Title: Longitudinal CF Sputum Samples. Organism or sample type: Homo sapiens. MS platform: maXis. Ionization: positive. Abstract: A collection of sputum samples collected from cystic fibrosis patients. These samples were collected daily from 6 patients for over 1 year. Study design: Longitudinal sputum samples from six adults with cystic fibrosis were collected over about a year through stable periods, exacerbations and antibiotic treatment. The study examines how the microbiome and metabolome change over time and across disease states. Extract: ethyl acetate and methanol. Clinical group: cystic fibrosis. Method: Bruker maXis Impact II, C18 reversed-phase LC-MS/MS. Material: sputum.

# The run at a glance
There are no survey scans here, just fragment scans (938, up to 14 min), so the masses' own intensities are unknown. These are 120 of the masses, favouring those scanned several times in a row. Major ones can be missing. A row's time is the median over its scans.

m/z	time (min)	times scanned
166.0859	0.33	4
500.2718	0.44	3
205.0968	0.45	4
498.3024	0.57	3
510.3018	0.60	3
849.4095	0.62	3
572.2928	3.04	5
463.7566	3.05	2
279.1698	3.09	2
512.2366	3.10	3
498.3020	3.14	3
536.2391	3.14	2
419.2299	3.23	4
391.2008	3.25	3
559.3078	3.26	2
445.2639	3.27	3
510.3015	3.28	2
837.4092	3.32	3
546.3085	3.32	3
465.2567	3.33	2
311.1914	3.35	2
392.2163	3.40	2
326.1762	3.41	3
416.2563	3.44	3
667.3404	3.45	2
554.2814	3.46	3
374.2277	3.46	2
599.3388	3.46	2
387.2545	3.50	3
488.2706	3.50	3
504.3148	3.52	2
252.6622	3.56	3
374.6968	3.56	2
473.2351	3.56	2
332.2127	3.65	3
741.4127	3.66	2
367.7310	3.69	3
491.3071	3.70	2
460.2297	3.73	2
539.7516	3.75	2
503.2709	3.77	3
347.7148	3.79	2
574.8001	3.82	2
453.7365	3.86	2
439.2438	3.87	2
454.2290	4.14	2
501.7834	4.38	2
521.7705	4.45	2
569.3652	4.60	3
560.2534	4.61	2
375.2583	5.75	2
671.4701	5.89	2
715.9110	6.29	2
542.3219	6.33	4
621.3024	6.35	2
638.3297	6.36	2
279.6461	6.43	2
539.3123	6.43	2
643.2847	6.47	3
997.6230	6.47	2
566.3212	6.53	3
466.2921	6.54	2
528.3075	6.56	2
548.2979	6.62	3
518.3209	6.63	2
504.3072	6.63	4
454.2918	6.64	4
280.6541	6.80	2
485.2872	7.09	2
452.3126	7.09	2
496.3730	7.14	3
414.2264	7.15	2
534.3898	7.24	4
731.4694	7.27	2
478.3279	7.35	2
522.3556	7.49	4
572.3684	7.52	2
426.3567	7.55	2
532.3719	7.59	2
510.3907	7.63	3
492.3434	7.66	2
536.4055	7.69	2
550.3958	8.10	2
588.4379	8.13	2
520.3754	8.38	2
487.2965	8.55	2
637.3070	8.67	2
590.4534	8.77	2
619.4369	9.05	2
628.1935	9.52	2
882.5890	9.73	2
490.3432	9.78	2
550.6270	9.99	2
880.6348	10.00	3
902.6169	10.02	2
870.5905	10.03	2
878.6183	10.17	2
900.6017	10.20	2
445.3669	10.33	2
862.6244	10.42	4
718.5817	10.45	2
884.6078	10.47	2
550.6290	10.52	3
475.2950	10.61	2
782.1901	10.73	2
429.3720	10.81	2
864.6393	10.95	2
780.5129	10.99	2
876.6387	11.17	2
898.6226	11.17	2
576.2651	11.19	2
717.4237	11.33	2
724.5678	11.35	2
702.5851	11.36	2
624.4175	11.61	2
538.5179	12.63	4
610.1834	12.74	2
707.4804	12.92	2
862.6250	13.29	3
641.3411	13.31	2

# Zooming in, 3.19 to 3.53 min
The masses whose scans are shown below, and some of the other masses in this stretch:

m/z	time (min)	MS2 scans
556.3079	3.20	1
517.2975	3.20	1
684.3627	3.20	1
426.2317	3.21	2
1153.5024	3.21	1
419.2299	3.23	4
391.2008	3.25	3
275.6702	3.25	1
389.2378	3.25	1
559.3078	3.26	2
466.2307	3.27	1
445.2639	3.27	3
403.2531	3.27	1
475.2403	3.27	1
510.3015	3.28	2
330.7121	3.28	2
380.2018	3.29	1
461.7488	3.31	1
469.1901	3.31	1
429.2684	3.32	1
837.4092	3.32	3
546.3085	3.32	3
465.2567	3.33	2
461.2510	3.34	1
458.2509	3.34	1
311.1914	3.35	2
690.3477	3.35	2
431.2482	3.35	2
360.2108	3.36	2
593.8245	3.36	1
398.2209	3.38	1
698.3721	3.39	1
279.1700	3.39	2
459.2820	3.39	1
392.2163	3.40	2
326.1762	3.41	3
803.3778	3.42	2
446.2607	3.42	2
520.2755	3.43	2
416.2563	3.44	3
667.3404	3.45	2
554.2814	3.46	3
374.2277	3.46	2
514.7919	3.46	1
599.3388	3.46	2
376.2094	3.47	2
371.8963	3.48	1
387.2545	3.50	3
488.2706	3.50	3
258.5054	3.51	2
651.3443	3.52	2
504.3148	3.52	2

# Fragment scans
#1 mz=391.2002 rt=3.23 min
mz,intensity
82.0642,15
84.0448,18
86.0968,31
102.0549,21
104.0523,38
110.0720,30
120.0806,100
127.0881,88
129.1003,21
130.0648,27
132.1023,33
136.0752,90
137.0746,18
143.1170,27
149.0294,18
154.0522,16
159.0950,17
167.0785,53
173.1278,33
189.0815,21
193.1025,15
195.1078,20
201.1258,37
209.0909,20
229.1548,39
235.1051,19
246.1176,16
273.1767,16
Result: C16H31N4O5S+; most likely C16H30N4O5S as [M+H]+. No structure assigned. A better scan would help confirm this.
Assigned peaks:
  246.1176 C14H18N2S+•
  229.1548 C11H21N2O3+
  209.0909 C10H13N2O3+
  201.1258 C12H15N3+•
  195.1078 C5H15N4O4+
  173.1278 C8H17N2O2+
  159.0950 C7H15N2S+
  143.1170 C7H15N2O+
  137.0746 C4H13N2OS+
  136.0752 C8H10NO+
  132.1023 C6H14NO2+
  130.0648 C9H8N+
  120.0806 C8H10N+
  104.0523 C4H10NS+
  102.0549 C4H8NO2+
  86.0968 C5H12N+
  84.0448 C4H6NO+
  82.0642 C5H8N+

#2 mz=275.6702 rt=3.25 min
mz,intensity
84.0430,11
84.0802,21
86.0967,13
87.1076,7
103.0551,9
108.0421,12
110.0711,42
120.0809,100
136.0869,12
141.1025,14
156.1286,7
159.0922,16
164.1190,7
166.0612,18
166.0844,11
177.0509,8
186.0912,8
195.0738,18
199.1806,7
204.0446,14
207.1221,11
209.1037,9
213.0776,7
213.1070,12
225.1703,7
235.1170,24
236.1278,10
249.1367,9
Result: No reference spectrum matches. No confident formula.

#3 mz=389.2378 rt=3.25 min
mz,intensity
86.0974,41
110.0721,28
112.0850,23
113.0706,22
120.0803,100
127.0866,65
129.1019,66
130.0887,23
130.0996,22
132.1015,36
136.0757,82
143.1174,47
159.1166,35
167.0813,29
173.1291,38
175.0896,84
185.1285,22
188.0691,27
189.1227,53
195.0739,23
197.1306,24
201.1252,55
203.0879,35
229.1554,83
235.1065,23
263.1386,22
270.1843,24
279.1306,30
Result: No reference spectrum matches. No confident formula. Low-mass fragments fit 167.0813 C8H11N2O2+, 159.1166 C12H15+, 143.1174 C7H15N2O+, 136.0757 C8H10NO+, 132.1015 C6H14NO2+, 129.1019 C6H13N2O+, 127.0866 C6H11N2O+, 120.0803 C8H10N+, 113.0706 C5H9N2O+.

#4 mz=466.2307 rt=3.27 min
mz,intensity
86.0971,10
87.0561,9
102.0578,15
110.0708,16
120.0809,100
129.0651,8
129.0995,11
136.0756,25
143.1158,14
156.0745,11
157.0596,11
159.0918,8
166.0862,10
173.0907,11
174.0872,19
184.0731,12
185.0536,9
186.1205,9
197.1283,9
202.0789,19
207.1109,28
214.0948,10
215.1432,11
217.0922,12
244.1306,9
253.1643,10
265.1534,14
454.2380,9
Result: C21H32N5O7+; most likely C21H31N5O7 as [M+H]+. No structure assigned.
Possible structures for C21H31N5O7 [M+H]+ (probability):
  CC(C)C(NC(=O)C(Cc1ccccc1)NC(=O)C(CO)NC(=O)C(N)CC(N)=O)C(=O)O (in silico): 15%
  not listed: 85%
Assigned peaks:
  265.1534 C14H21N2O3+
  217.0922 C7H13N4O4+
  215.1432 C15H19O+
  207.1109 C9H13N5O+•
  197.1283 C10H17N2O2+
  174.0872 C6H12N3O3+
  166.0862 C9H12NO2+
  159.0918 C10H11N2+
  157.0596 C6H9N2O3+
  136.0756 C8H10NO+
  129.0651 C5H9N2O2+
  120.0809 C8H10N+
  110.0708 C5H8N3+
  87.0561 C3H7N2O+
  86.0971 C5H12N+

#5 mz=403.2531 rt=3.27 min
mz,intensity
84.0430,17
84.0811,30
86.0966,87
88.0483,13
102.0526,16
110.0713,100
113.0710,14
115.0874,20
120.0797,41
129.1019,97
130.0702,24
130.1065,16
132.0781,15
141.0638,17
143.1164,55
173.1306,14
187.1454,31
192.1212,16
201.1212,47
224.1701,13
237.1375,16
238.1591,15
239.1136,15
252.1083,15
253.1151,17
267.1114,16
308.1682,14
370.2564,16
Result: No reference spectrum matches. No confident formula. Low-mass fragments fit 129.1019 C6H13N2O+, 113.0710 C5H9N2O+, 110.0713 C5H8N3+, 86.0966 C5H12N+, 84.0811 C5H10N+.

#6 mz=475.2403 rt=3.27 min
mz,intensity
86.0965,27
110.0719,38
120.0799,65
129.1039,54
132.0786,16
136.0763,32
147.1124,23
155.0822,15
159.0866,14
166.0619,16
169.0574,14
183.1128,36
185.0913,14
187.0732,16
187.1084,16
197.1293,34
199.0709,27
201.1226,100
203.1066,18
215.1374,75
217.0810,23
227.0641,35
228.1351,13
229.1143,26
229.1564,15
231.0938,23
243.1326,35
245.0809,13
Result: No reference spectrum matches. No confident formula. Low-mass fragments fit 147.1124 C6H15N2O2+, 120.0799 C8H10N+, 86.0965 C5H12N+.

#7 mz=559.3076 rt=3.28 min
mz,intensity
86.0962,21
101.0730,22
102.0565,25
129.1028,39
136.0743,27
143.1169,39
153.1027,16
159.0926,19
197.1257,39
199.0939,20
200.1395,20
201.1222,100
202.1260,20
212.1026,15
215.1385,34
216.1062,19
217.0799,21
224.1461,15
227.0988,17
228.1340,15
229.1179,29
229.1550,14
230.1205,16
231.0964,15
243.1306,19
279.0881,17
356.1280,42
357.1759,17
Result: Ion formula probably C24H43N6O9+. A better scan would help confirm this.
Assigned peaks:
  357.1759 C15H25N4O6+
  231.0964 C9H15N2O5+
  229.1550 C11H21N2O3+
  229.1179 C10H17N2O4+
  228.1340 C10H18N3O3+
  227.0988 C5H15N4O6+
  217.0799 C6H11N5O4+•
  215.1385 C10H19N2O3+
  212.1026 C9H14N3O3+
  201.1222 C9H17N2O3+
  200.1395 C9H18N3O2+
  199.0939 C6H11N6O2+
  197.1257 C8H15N5O+•
  153.1027 C8H13N2O+
  143.1169 C7H15N2O+
  136.0743 C6H8N4+•
  129.1028 C6H13N2O+
  86.0962 C5H12N+

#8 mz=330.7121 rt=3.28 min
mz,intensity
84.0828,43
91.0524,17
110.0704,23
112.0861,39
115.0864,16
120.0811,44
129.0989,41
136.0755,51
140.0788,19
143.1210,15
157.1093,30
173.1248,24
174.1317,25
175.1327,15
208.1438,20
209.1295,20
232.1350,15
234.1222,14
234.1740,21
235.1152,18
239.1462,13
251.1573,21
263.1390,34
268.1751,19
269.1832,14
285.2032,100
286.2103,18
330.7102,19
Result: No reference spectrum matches. No confident formula. Low-mass fragments fit 120.0811 C8H10N+, 115.0864 C5H11N2O+, 112.0861 C5H10N3+.

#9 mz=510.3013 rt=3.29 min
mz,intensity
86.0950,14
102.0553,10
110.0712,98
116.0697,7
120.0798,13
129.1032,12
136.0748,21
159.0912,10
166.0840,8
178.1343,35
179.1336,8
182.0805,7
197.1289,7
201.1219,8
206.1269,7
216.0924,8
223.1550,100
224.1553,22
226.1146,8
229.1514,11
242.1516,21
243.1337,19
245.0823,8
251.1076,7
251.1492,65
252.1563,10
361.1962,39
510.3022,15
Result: C23H40N7O6+; most likely C23H39N7O6 as [M+H]+. No structure assigned.
Assigned peaks:
  510.3022 precursor
  361.1962 C17H25N6O3+
  252.1563 C10H18N7O+
  245.0823 C15H9N4+
  226.1146 C5H16N5O5+
  224.1553 C17H20+•
  223.1550 C11H19N4O+
  197.1289 C10H17N2O2+
  182.0805 C9H12NO3+
  178.1343 C10H16N3+
  159.0912 C10H11N2+
  136.0748 C8H10NO+
  120.0798 C8H10N+
  116.0697 C5H10NO2+
  110.0712 C5H8N3+
  102.0553 C4H8NO2+

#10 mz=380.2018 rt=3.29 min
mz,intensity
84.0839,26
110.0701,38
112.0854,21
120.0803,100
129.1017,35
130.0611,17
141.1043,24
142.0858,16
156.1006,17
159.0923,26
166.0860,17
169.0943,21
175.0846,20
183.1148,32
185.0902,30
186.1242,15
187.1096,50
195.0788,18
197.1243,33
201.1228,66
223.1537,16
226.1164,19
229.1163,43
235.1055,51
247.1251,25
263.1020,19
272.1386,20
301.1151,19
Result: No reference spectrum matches. No confident formula. Low-mass fragments fit 166.0860 C9H12NO2+, 142.0858 C7H12NO2+, 129.1017 C6H13N2O+, 120.0803 C8H10N+.

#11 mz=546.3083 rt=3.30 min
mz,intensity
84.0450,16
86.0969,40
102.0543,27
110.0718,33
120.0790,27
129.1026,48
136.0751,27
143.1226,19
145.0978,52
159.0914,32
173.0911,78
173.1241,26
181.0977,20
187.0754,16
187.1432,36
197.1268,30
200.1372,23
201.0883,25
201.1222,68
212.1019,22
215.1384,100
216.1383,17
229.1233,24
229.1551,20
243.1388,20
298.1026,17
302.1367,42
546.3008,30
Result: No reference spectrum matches. No confident formula. Low-mass fragments fit 173.0911 C7H13N2O3+, 159.0914 C10H11N2+, 136.0751 C8H10NO+, 102.0543 C4H8NO2+, 86.0969 C5H12N+.

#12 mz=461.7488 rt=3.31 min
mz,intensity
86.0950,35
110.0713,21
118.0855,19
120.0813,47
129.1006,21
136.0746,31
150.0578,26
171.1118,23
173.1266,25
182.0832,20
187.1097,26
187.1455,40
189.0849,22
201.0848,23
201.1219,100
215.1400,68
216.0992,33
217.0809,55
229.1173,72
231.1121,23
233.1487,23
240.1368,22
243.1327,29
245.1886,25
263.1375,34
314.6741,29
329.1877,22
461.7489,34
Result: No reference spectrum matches. No confident formula. Low-mass fragments fit 118.0855 C5H12NO2+, 110.0713 C5H8N3+.

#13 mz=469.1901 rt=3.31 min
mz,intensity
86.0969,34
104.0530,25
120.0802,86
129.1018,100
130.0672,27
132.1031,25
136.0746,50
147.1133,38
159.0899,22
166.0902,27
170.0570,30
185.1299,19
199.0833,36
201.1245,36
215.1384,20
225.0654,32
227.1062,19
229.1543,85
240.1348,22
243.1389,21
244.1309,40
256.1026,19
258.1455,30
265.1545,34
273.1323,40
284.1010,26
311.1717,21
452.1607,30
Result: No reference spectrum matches. No confident formula. Low-mass fragments fit 129.1018 C6H13N2O+, 120.0802 C8H10N+.

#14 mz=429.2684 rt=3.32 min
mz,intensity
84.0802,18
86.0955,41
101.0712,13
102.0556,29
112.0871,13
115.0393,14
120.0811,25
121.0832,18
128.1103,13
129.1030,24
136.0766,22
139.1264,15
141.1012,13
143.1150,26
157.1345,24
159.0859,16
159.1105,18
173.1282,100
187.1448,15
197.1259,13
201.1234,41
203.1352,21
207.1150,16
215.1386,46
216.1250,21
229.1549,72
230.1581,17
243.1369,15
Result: Ion formula probably C20H37N4O6+. A better scan would help confirm this.
Assigned peaks:
  229.1549 C11H21N2O3+
  216.1250 C13H16N2O+•
  215.1386 C10H19N2O3+
  201.1234 C9H17N2O3+
  173.1282 C8H17N2O2+
  141.1012 C7H13N2O+
  120.0811 C8H10N+
  115.0393 C5H7O3+
  112.0871 C5H10N3+
  102.0556 C4H8NO2+
  101.0712 C4H9N2O+
  86.0955 C5H12N+
  84.0802 C5H10N+

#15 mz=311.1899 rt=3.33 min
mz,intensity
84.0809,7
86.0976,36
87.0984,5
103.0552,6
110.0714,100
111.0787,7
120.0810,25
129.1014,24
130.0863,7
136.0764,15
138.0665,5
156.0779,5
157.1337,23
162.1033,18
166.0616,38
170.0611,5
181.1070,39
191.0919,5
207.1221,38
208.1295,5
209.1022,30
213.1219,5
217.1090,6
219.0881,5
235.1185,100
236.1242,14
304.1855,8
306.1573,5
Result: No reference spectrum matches. No confident formula. Low-mass fragments fit 157.1337 C8H17N2O+, 120.0810 C8H10N+, 84.0809 C5H10N+.

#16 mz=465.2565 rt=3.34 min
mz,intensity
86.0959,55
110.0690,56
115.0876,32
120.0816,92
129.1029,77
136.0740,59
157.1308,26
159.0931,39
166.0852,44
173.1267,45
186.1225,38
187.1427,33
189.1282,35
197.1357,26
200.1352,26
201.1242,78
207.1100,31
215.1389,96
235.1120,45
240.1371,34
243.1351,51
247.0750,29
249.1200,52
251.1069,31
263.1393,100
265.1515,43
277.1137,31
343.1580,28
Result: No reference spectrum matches. No confident formula. Low-mass fragments fit 86.0959 C5H12N+.

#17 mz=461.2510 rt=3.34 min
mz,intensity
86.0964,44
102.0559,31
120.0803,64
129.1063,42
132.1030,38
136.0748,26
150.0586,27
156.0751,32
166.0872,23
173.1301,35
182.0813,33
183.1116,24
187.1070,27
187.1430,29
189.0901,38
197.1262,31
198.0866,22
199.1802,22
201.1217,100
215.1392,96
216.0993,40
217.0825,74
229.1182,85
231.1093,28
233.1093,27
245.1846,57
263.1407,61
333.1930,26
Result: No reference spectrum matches. No confident formula. Low-mass fragments fit 120.0803 C8H10N+, 86.0964 C5H12N+.

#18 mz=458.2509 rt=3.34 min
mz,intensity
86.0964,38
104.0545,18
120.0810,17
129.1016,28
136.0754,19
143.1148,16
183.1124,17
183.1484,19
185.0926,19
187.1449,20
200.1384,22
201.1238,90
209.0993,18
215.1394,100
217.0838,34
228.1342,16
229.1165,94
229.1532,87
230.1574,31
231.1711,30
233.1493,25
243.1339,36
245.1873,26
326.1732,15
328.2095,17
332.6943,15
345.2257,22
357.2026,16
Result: Ion formula probably C22H32N7O4+. This spectrum alone may not be enough to confirm it.
Possible structures for C22H31N7O4 [M+H]+ (probability):
  NC(N)=NCCCC(N)C(=O)NC(Cc1c[nH]c2ccccc12)C(=O)N1CCCC1C(=O)O: 38%
  not listed: 62%
Assigned peaks:
  357.2026 C18H25N6O2+
  345.2257 C17H27N7O+•
  245.1873 C15H23N3+•
  233.1493 C10H21N2O4+
  229.1532 C11H21N2O3+
  229.1165 C8H15N5O3+•
  228.1342 C10H18N3O3+
  217.0838 C11H11N3O2+•
  215.1394 C10H19N2O3+
  201.1238 C9H17N2O3+
  200.1384 C9H18N3O2+
  185.0926 C8H13N2O3+
  183.1484 C10H19N2O+
  183.1124 C9H15N2O2+
  136.0754 C8H10NO+
  129.1016 C6H13N2O+
  120.0810 C8H10N+
  86.0964 C5H12N+

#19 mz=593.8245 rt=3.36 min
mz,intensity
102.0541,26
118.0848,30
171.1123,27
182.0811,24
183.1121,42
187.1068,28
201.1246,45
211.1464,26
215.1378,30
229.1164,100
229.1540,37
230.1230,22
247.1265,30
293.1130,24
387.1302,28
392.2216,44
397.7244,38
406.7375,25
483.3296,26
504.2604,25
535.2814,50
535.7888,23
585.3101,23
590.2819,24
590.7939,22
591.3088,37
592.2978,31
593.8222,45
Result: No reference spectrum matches. No confident formula. Low-mass fragments fit 171.1123 C8H15N2O2+, 102.0541 C4H8NO2+.

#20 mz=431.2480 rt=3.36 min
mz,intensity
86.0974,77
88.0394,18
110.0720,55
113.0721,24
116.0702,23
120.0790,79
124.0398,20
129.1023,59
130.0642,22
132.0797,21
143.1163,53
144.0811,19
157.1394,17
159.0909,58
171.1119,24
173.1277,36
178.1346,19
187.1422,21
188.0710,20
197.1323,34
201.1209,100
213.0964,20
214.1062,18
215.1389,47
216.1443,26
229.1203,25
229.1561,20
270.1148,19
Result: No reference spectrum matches. No confident formula. Low-mass fragments fit 159.0909 C10H11N2+, 130.0642 C9H8N+, 129.1023 C6H13N2O+, 116.0702 C5H10NO2+, 88.0394 C3H6NO2+.

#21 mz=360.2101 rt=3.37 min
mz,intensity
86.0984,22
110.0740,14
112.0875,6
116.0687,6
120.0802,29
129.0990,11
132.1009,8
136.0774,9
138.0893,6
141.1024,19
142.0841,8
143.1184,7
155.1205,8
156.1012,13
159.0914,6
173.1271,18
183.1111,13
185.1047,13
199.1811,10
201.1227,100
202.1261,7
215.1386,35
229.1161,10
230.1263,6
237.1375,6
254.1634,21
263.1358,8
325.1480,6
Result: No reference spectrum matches. No confident formula. Low-mass fragments fit 159.0914 C10H11N2+, 156.1012 C8H14NO2+, 141.1024 C7H13N2O+, 120.0802 C8H10N+.

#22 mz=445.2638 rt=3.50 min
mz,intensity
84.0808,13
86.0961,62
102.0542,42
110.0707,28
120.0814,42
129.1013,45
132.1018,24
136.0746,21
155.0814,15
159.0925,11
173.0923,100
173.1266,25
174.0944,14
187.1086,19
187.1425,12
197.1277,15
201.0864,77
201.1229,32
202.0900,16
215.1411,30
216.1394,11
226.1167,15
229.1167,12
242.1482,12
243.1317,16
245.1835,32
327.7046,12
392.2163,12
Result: C20H37N4O7+; most likely C20H36N4O7 as [M+H]+. No structure assigned.
Assigned peaks:
  392.2163 C20H30N3O5+
  215.1411 C13H17N3+•
  201.1229 C9H17N2O3+
  201.0864 C8H13N2O4+
  197.1277 C10H17N2O2+
  173.0923 C7H13N2O3+
  155.0814 C7H11N2O2+
  136.0746 C8H10NO+
  132.1018 C6H14NO2+
  129.1013 C6H13N2O+
  120.0814 C8H10N+
  110.0707 C5H8N3+
  102.0542 C4H8NO2+
  86.0961 C5H12N+
  84.0808 C5H10N+

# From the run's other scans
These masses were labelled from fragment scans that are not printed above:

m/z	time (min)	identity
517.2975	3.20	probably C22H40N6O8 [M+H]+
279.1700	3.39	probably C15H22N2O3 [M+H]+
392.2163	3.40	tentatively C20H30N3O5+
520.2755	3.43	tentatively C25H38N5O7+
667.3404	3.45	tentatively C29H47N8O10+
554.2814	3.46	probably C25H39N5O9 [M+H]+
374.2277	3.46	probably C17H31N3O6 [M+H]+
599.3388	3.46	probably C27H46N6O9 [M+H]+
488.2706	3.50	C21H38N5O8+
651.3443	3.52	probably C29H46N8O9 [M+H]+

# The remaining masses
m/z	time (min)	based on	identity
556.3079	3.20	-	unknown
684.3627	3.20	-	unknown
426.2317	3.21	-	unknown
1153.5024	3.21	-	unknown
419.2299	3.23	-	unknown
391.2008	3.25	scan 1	probably C16H30N4O5S [M+H]+
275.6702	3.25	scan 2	unknown
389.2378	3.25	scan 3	unknown
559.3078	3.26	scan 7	tentatively C24H43N6O9+
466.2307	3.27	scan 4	probably C21H31N5O7 [M+H]+
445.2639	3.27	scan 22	probably C20H36N4O7 [M+H]+
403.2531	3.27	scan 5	unknown
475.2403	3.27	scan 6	unknown
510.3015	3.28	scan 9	probably C23H39N7O6 [M+H]+
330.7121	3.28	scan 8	unknown
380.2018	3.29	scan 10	unknown
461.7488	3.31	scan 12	unknown
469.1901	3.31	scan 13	unknown
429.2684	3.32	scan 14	tentatively C20H37N4O6+
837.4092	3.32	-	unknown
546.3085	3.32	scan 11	unknown
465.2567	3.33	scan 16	unknown
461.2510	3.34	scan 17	unknown
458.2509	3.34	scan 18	tentatively C22H32N7O4+
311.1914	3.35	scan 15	unknown
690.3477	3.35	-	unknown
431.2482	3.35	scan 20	unknown
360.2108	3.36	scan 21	unknown
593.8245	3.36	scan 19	unknown
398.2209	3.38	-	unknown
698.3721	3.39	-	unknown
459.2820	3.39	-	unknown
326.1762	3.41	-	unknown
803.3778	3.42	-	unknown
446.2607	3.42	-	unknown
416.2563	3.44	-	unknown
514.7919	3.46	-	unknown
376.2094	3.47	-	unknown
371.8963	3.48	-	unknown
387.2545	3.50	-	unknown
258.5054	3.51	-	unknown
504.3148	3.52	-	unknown